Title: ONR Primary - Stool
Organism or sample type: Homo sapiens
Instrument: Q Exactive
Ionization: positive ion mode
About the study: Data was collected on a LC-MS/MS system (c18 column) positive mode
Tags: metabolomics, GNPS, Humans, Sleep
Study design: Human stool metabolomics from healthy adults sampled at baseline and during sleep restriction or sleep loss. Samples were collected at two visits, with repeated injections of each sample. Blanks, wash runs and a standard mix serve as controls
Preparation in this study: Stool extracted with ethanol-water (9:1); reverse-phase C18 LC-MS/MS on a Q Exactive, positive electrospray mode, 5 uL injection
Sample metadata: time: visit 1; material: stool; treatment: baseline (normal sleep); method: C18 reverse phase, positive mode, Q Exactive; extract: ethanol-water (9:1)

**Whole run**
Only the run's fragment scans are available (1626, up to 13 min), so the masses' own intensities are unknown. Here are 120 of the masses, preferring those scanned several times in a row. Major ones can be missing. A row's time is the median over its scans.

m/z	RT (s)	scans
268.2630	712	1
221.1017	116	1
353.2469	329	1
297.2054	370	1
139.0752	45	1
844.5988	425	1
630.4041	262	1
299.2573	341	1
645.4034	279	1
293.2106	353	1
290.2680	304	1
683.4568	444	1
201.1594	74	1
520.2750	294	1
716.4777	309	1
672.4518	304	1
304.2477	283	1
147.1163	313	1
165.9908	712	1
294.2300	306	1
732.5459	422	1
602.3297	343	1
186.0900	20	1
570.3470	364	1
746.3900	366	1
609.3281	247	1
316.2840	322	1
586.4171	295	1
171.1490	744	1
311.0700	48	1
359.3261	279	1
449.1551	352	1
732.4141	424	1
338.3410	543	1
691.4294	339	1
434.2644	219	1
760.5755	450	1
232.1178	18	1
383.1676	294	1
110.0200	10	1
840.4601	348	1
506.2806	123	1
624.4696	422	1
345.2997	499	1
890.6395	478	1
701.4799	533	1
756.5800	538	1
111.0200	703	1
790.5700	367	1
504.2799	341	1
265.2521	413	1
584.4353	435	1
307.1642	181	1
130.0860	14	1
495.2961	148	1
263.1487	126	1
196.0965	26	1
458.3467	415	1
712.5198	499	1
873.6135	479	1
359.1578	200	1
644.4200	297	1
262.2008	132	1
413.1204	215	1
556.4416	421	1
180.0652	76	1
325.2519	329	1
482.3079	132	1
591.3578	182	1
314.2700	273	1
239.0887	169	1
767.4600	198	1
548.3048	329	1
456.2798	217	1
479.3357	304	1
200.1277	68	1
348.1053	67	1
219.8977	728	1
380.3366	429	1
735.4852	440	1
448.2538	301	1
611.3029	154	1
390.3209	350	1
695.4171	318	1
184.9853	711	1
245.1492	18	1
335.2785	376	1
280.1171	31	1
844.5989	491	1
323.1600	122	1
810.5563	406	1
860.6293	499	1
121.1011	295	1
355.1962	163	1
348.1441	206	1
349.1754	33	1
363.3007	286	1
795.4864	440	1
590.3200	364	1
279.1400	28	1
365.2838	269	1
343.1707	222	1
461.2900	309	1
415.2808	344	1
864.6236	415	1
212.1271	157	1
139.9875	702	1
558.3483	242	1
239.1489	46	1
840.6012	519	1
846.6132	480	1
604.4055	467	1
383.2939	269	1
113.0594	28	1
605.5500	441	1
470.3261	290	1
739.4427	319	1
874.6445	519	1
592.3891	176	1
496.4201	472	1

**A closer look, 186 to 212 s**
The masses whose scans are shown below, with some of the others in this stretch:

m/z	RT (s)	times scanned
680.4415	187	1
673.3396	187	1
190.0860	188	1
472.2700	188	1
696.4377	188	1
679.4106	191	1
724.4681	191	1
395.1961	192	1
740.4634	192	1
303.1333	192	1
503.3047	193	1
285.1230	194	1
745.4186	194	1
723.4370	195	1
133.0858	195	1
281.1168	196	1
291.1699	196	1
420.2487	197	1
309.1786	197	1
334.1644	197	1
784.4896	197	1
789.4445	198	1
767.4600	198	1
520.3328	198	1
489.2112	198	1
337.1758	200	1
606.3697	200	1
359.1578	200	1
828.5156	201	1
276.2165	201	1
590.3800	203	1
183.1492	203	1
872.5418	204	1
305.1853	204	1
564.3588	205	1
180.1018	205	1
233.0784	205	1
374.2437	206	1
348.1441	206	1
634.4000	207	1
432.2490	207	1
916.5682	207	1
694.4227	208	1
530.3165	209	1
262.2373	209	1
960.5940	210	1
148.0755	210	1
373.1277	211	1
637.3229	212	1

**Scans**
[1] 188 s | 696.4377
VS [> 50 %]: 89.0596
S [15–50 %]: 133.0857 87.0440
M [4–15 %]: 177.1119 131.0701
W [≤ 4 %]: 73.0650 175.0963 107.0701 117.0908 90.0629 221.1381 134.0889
Tentatively HO-PEG15-OH, OCCOCCOCCOCCOCCOCCOCCOCCOCCOCCOCCOCCOCCOCCOCCO (C30H62O16, [M+NH4]+).
Chance of each structure for C30H62O16 [M+NH4]+: HO-PEG15-OH, OCCOCCOCCOCCOCCOCCOCCOCCOCCOCCOCCOCCOCCOCCOCCO 0.54 | something else 0.46
Annotated peaks: 177.1119: C8H17O4+ | 131.0701: C6H11O3+ | 89.0596: C4H9O2+ | 87.0440: C4H7O2+

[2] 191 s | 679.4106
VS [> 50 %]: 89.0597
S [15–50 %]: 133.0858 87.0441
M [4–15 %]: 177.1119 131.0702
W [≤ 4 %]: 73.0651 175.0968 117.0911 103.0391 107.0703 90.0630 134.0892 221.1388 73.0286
Appears at about the same time as scan 1, and together they fit one molecule, C30H62O16, as [M+NH4]+ there and [M+H]+ here. So this ion is probably C30H63O16+.
Annotated peaks: 177.1119: C8H17O4+ | 131.0702: C6H11O3+ | 89.0597: C4H9O2+ | 87.0441: C4H7O2+

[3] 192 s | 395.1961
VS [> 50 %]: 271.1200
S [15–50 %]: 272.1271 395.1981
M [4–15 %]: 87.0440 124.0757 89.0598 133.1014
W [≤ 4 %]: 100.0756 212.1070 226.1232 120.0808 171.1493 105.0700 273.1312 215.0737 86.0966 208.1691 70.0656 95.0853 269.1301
Ion formula probably C23H27N2O4+.
Annotated peaks: 395.1981: C23H27N2O4+ (precursor) | 272.1271: C16H18NO3+ | 271.1200: C16H17NO3+• | 124.0757: C7H10NO+ | 87.0440: C4H7O2+

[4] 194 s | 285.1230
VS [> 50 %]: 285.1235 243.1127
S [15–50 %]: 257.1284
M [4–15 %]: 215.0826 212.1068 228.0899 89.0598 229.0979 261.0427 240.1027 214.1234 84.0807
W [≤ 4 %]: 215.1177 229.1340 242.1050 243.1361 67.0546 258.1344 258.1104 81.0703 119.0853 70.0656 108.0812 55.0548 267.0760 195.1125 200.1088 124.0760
Composition C16H17N2O3+; not identified further.
Chance of each structure for C16H16N2O3 [M+H]+: CCCc1cc(=O)[nH]c2c1C(=O)C1=C(NC=CC1C)C2=O 0.06 | CCC1=C(C)C(=O)n2c1cc1c(C)c(C=O)c(C)n1c2=O 0.04 | something else 0.90
Annotated peaks: 285.1235: C16H17N2O3+ (precursor) | 257.1284: C15H17N2O2+ | 243.1127: C14H15N2O2+ | 240.1027: C15H14NO2+ | 229.1340: C14H17N2O+ | 229.0979: C13H13N2O2+ | 228.0899: C13H12N2O2+• | 215.1177: C13H15N2O+ | 214.1234: C14H16NO+ | 212.1068: C14H14NO+ | 119.0853: C9H11+ | 84.0807: C5H10N+ | 81.0703: C6H9+ | 67.0546: C5H7+

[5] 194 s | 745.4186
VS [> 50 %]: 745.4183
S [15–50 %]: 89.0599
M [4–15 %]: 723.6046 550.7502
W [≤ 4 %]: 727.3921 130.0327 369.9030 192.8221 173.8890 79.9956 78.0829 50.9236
Composition C32H66NaO17+; not identified further. Another ion of the same compound would help confirm this.

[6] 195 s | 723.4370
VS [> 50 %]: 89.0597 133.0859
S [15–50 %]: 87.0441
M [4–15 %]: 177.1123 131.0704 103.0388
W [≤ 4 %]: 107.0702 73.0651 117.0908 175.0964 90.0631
Tentatively HO-PEG16-OH, OCCOCCOCCOCCOCCOCCOCCOCCOCCOCCOCCOCCOCCOCCOCCOCCO (C32H66O17, [M+H]+). Likely class: Organooxygen compounds.
Chance of each structure for C32H66O17 [M+H]+: HO-PEG16-OH, OCCOCCOCCOCCOCCOCCOCCOCCOCCOCCOCCOCCOCCOCCOCCOCCO 0.63 | something else 0.37
Annotated peaks: 177.1123: C8H17O4+ | 131.0704: C6H11O3+ | 103.0388: C4H7O3+ | 89.0597: C4H9O2+ | 87.0441: C4H7O2+

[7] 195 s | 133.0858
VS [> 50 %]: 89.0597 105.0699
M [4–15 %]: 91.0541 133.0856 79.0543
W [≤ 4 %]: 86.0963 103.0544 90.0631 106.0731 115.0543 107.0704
Composition C6H13O3+; not identified further. Possibly formed in the source.
Annotated peaks: 89.0597: C4H9O2+ | 79.0543: C6H7+

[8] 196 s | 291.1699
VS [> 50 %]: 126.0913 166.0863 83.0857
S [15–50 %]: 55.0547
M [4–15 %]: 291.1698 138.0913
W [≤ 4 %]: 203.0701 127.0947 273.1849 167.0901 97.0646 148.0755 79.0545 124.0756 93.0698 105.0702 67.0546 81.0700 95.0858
Ion formula probably C16H23N2O3+.
Annotated peaks: 291.1698: C16H23N2O3+ (precursor) | 166.0863: C9H12NO2+ | 138.0913: C8H12NO+ | 126.0913: C7H12NO+ | 83.0857: C6H11+ | 55.0547: C4H7+

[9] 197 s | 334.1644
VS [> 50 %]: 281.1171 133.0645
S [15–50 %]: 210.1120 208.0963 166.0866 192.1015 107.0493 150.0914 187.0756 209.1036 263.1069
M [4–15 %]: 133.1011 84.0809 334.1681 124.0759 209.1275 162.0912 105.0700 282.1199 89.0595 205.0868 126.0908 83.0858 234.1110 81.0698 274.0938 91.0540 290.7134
Composition C18H24NO5+; not identified further.
Annotated peaks: 334.1681: C18H24NO5+ (precursor) | 281.1171: C18H17O3+ | 263.1069: C18H15O2+ | 210.1120: C11H16NO3+ | 209.1036: C11H15NO3+• | 208.0963: C11H14NO3+ | 192.1015: C11H14NO2+ | 187.0756: C12H11O2+ | 166.0866: C9H12NO2+ | 162.0912: C10H12NO+ | 150.0914: C9H12NO+ | 133.0645: C9H9O+ | 107.0493: C7H7O+ | 105.0700: C8H9+ | 91.0540: C7H7+ | 83.0858: C6H11+ | 81.0698: C6H9+

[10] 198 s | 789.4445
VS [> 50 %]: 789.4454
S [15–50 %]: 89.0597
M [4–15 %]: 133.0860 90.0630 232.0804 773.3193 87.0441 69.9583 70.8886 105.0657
Ion formula probably C34H70NaO18+. Another ion of the same compound would help confirm this.

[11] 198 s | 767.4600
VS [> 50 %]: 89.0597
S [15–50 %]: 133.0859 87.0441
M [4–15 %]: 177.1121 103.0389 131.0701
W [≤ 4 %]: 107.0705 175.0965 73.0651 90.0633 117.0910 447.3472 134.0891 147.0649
[M+H]+ of C34H70O18, probably HO-PEG17-OH, OCCOCCOCCOCCOCCOCCOCCOCCOCCOCCOCCOCCOCCOCCOCCOCCOCCO.
Chance of each structure for C34H70O18 [M+H]+: HO-PEG17-OH, OCCOCCOCCOCCOCCOCCOCCOCCOCCOCCOCCOCCOCCOCCOCCOCCOCCO 0.80 | something else 0.20
Annotated peaks: 177.1121: C8H17O4+ from *CCOCCOCCOCCO | 131.0701: C6H11O3+ | 103.0389: C4H7O3+ | 89.0597: C4H9O2+ from *CCOCCO | 87.0441: C4H7O2+

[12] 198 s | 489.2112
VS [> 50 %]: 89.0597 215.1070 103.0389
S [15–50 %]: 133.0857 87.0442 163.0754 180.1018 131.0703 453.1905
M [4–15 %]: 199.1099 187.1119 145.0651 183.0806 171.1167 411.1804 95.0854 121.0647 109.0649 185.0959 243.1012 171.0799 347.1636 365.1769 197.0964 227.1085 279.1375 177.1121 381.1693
Ion formula probably C26H33O9+.
Annotated peaks: 453.1905: C26H29O7+ | 411.1804: C24H27O6+ | 381.1693: C23H25O5+ | 347.1636: C23H23O3+ | 279.1375: C19H19O2+ | 243.1012: C15H15O3+ | 215.1070: C14H15O2+ | 197.0964: C14H13O+ | 187.1119: C13H15O+ | 185.0959: C13H13O+ | 183.0806: C13H11O+ | 177.1121: C8H17O4+ | 171.1167: C13H15+ | 171.0799: C12H11O+ | 163.0754: C10H11O2+ | 145.0651: C10H9O+ | 131.0703: C6H11O3+ | 121.0647: C8H9O+ | 109.0649: C7H9O+ | 103.0389: C4H7O3+ | 95.0854: C7H11+ | 89.0597: C4H9O2+ | 87.0442: C4H7O2+

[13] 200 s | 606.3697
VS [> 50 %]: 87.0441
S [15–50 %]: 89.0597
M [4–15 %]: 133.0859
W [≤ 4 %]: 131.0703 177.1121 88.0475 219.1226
C26H56NO14+; most likely C26H52O14 as [M+NH4]+. No structure assigned.
Chance of each structure for C26H52O14 [M+NH4]+: CC(=O)OCCOCCOCCOCCOCCOCCOCCOCCOCCOCCOCCOCCO (in silico) 0.23 | something else 0.77
Annotated peaks: 89.0597: C4H9O2+ | 87.0441: C4H7O2+

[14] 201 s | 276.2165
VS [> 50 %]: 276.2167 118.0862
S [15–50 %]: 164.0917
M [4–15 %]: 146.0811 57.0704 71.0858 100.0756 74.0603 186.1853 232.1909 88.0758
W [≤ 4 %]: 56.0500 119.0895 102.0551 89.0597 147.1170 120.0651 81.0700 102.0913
Composition C14H30NO4+; not identified further. Likely class: Carboxylic acids and derivatives.
Annotated peaks: 276.2167: C14H30NO4+ (precursor) | 232.1909: C12H26NO3+ | 186.1853: C11H24NO+ | 164.0917: C6H14NO4+ | 146.0811: C6H12NO3+ | 118.0862: C5H12NO2+ | 100.0756: C5H10NO+ | 88.0758: C4H10NO+ | 74.0603: C3H8NO+ | 71.0858: C5H11+ | 57.0704: C4H9+

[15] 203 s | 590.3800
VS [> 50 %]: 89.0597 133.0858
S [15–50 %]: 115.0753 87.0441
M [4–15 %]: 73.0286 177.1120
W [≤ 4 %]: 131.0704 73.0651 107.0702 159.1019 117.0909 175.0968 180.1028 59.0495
By mass alone: 115.0753 C6H11O2+, 89.0597 C4H9O2+, 87.0441 C4H7O2+, 73.0286 C3H5O2+. Tentative formulas, best first: C30H57NO8P+, score 0.49; C32H52N3O7+, score 0.18.

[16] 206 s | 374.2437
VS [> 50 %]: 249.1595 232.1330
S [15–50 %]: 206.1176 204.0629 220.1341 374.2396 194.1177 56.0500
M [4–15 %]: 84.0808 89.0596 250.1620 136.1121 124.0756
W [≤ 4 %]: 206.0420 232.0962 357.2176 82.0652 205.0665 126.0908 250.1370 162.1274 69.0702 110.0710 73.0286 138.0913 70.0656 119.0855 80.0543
C21H32N3O3+; most likely C21H31N3O3 as [M+H]+. No structure assigned.
Annotated peaks: 374.2396: C21H32N3O3+ (precursor) | 249.1595: C14H21N2O2+ | 232.1330: C14H18NO2+ | 206.1176: C12H16NO2+ | 194.1177: C11H16NO2+ | 136.1121: C9H14N+ | 124.0756: C7H10NO+ | 84.0808: C5H10N+ | 56.0500: C3H6N+

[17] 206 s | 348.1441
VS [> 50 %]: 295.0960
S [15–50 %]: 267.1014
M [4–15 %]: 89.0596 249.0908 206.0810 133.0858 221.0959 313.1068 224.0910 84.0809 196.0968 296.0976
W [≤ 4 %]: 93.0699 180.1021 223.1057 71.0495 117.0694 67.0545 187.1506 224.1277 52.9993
C18H22NO6+; most likely C18H18O6 as [M+NH4]+. No structure assigned.
Annotated peaks: 313.1068: C18H17O5+ | 295.0960: C18H15O4+ | 267.1014: C17H15O3+ | 249.0908: C17H13O2+ | 224.0910: C11H14NO4+ | 221.0959: C16H13O+ | 206.0810: C11H12NO3+ | 196.0968: C10H14NO3+ | 89.0596: C4H9O2+

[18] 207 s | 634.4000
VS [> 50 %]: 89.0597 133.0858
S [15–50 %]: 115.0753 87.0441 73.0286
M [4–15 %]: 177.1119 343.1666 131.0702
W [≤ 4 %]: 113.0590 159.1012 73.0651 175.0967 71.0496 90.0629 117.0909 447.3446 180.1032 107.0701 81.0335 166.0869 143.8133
C28H60NO14+; most likely C28H56O14 as [M+NH4]+. No structure assigned.
Chance of each structure for C28H56O14 [M+NH4]+: C=COCCOCCOCCOCCOCCOCCOCCOCCOCCOCCOCCOCCOCCO (in silico) 0.09 | OCCOCCOCCOCCOCCOCCOCC=CCOCCOCCOCCOCCOCCOCCO (in silico) 0.04 | CCCC(=O)OCCOCCOCCOCCOCCOCCOCCOCCOCCOCCOCCOCCO 0.04 | something else 0.83
Annotated peaks: 177.1119: C8H17O4+ | 131.0702: C6H11O3+ | 115.0753: C6H11O2+ | 89.0597: C4H9O2+ | 87.0441: C4H7O2+ | 73.0286: C3H5O2+

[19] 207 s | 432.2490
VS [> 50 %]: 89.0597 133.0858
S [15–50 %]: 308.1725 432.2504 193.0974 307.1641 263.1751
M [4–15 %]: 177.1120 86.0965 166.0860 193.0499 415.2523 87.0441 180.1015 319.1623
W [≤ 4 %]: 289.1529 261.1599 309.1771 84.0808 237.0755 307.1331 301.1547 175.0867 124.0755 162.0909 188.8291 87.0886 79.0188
Ion formula probably C23H34N3O5+. This scan alone may not settle the call.
Annotated peaks: 432.2504: C23H34N3O5+ (precursor) | 308.1725: C16H24N2O4+• | 307.1641: C16H23N2O4+ | 263.1751: C15H23N2O2+ | 193.0974: C10H13N2O2+ | 193.0499: C10H9O4+ | 180.1015: C10H14NO2+ | 166.0860: C9H12NO2+ | 87.0441: C4H7O2+ | 86.0965: C5H12N+

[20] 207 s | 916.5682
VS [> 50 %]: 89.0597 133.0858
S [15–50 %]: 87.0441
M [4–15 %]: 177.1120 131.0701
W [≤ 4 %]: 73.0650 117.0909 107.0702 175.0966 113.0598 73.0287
[M+NH4]+ of C40H82O21, probably OCCOCCOCCOCCOCCOCCOCCOCCOCCOCCOCCOCCOCCOCCOCCOCCOCCOCCOCCOCCO.
Chance of each structure for C40H82O21 [M+NH4]+: OCCOCCOCCOCCOCCOCCOCCOCCOCCOCCOCCOCCOCCOCCOCCOCCOCCOCCOCCOCCO 0.77 | something else 0.23
Annotated peaks: 177.1120: C8H17O4+ from *CCOCCOCCOCCO | 131.0701: C6H11O3+ | 89.0597: C4H9O2+ from *CCOCCO | 87.0441: C4H7O2+

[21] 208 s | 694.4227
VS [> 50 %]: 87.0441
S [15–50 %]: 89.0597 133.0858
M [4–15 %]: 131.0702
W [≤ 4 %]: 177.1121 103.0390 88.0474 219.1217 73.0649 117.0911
C30H64NO16+; most likely C30H60O16 as [M+NH4]+. No structure assigned.
Chance of each structure for C30H60O16 [M+NH4]+: CC(=O)OCCOCCOCCOCCOCCOCCOCCOCCOCCOCCOCCOCCOCCOCCO (in silico) 0.18 | something else 0.82
Annotated peaks: 131.0702: C6H11O3+ | 89.0597: C4H9O2+ | 87.0441: C4H7O2+

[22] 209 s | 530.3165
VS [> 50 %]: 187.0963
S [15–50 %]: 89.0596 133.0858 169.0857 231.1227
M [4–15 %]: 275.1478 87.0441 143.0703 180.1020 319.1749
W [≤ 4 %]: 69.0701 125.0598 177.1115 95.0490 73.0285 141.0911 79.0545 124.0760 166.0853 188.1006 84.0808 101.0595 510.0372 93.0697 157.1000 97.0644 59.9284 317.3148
C23H48NO12+; most likely C23H44O12 as [M+NH4]+. No structure assigned.
Chance of each structure for C23H44O12 [M+NH4]+: O=C(O)CCCCCC(=O)OCCOCCOCCOCCOCCOCCOCCOCCO (in silico) 0.16 | something else 0.84
Annotated peaks: 275.1478: C13H23O6+ | 231.1227: C11H19O5+ | 187.0963: C9H15O4+ | 180.1020: C10H14NO2+ | 169.0857: C9H13O3+ | 143.0703: C7H11O3+ | 89.0596: C4H9O2+ | 87.0441: C4H7O2+

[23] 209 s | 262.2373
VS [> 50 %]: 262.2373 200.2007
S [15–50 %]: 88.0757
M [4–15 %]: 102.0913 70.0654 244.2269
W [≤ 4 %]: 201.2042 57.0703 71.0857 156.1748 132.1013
[M+H]+ of C14H31NO3, probably 2-[2-(2-hydroxyethoxy)ethyl-octylamino]ethanol, CCCCCCCCN(CCO)CCOCCO. Likely class: Organonitrogen compounds.
Chance of each structure for C14H31NO3 [M+H]+: 2-[2-(2-hydroxyethoxy)ethyl-octylamino]ethanol, CCCCCCCCN(CCO)CCOCCO 0.70 | something else 0.30
Annotated peaks: 262.2373: C14H32NO3+ (precursor) | 244.2269: C14H30NO2+ | 200.2007: C12H26NO+ from *CCN(CCO)CCCCCCCC | 102.0913: C5H12NO+ | 88.0757: C4H10NO+ | 70.0654: C4H8N+

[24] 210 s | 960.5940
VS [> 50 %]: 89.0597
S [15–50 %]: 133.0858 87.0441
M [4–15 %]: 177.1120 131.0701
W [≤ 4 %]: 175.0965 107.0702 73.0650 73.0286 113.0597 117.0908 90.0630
[M+NH4]+ of C42H86O22, probably OCCOCCOCCOCCOCCOCCOCCOCCOCCOCCOCCOCCOCCOCCOCCOCCOCCOCCOCCOCCOCCO.
Chance of each structure for C42H86O22 [M+NH4]+: OCCOCCOCCOCCOCCOCCOCCOCCOCCOCCOCCOCCOCCOCCOCCOCCOCCOCCOCCOCCOCCO 0.77 | something else 0.23
Annotated peaks: 177.1120: C8H17O4+ from *CCOCCOCCOCCO | 131.0701: C6H11O3+ | 89.0597: C4H9O2+ from *CCOCCO | 87.0441: C4H7O2+

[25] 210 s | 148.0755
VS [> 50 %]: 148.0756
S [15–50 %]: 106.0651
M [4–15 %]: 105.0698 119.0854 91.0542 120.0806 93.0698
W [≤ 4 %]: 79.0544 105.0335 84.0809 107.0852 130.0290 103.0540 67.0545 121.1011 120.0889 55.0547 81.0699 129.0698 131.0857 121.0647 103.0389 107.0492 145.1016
Composition C9H10NO+; not identified further.
Annotated peaks: 148.0756: C9H10NO+ (precursor) | 120.0806: C8H10N+ | 106.0651: C7H8N+ | 105.0698: C8H9+ | 105.0335: C7H5O+ | 93.0698: C7H9+ | 91.0542: C7H7+ | 79.0544: C6H7+

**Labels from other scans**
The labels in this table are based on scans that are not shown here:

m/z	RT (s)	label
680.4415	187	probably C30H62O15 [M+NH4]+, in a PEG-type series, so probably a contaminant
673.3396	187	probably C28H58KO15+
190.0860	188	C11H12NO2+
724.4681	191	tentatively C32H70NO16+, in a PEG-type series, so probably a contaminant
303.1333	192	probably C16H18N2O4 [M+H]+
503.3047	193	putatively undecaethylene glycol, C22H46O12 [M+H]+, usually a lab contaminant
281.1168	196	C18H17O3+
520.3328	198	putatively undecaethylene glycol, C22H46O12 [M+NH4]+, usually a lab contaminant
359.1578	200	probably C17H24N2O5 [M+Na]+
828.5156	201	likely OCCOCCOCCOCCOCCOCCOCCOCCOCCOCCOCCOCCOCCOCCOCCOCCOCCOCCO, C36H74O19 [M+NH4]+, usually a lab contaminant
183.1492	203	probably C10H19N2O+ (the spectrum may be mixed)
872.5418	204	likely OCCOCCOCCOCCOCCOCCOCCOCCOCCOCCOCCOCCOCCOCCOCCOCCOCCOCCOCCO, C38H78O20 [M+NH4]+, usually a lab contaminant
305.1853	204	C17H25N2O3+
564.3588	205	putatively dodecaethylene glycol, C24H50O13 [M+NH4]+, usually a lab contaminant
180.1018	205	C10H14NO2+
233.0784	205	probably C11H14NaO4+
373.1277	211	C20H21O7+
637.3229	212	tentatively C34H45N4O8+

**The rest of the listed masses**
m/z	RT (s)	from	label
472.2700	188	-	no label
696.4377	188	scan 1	tentatively HO-PEG15-OH, C30H62O16 [M+NH4]+, usually a lab contaminant
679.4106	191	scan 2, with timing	probably [M+H]+ of the molecule that gives 696.4377 (tentatively HO-PEG15-OH), usually a lab contaminant
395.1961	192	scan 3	tentatively C23H27N2O4+
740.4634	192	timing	probably [M+NH4]+ of the molecule that gives 723.4370 (tentatively HO-PEG16-OH), usually a lab contaminant
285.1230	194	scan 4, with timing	probably [M+H-H2O]+ of the molecule that gives 303.1333 (C16H18N2O4)
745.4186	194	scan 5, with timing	probably [M+Na]+ of the molecule that gives 723.4370 (tentatively HO-PEG16-OH), usually a lab contaminant
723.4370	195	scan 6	tentatively HO-PEG16-OH, C32H66O17 [M+H]+, usually a lab contaminant
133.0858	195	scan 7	C6H13O3+
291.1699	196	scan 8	tentatively C16H23N2O3+
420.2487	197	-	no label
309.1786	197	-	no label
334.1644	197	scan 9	C18H24NO5+
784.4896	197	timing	probably [M+NH4]+ of the molecule that gives 767.4600 (likely HO-PEG17-OH), usually a lab contaminant
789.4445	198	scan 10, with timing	probably [M+Na]+ of the molecule that gives 767.4600 (likely HO-PEG17-OH), usually a lab contaminant
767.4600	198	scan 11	likely HO-PEG17-OH, C34H70O18 [M+H]+, usually a lab contaminant
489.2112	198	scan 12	tentatively C26H33O9+
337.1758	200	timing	probably [M+H]+ of the molecule that gives 359.1578 (C17H24N2O5)
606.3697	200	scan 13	probably C26H52O14 [M+NH4]+
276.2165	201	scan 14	C14H30NO4+
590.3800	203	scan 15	no label
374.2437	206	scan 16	probably C21H31N3O3 [M+H]+
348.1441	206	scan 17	probably C18H18O6 [M+NH4]+
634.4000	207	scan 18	probably C28H56O14 [M+NH4]+
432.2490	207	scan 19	tentatively C23H34N3O5+
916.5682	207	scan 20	likely OCCOCCOCCOCCOCCOCCOCCOCCOCCOCCOCCOCCOCCOCCOCCOCCOCCOCCOCCOCCO, C40H82O21 [M+NH4]+, usually a lab contaminant
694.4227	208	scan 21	probably C30H60O16 [M+NH4]+
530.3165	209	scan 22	probably C23H44O12 [M+NH4]+
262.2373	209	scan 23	likely 2-[2-(2-hydroxyethoxy)ethyl-octylamino]ethanol, C14H31NO3 [M+H]+, usually a lab contaminant
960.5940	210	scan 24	likely OCCOCCOCCOCCOCCOCCOCCOCCOCCOCCOCCOCCOCCOCCOCCOCCOCCOCCOCCOCCOCCO, C42H86O22 [M+NH4]+, usually a lab contaminant
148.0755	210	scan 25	C9H10NO+

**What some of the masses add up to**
- At 188 s, 2 masses probably come from one molecule, tentatively HO-PEG15-OH (C30H62O16), usually a lab contaminant: 696.4377 [M+NH4]+ and 679.4106 [M+H]+.
- At 192 s, 2 masses probably come from one molecule, C16H18N2O4: 303.1333 [M+H]+ and 285.1230 [M+H-H2O]+.
- At 195 s, 3 masses probably come from one molecule, tentatively HO-PEG16-OH (C32H66O17), usually a lab contaminant: 723.4370 [M+H]+, 745.4186 [M+Na]+ and 740.4634 [M+NH4]+.
- At 198 s, 3 masses probably come from one molecule, likely HO-PEG17-OH (C34H70O18), usually a lab contaminant: 767.4600 [M+H]+, 789.4445 [M+Na]+ and 784.4896 [M+NH4]+.
- At 200 s, 2 masses probably come from one molecule, C17H24N2O5: 359.1578 [M+Na]+ and 337.1758 [M+H]+.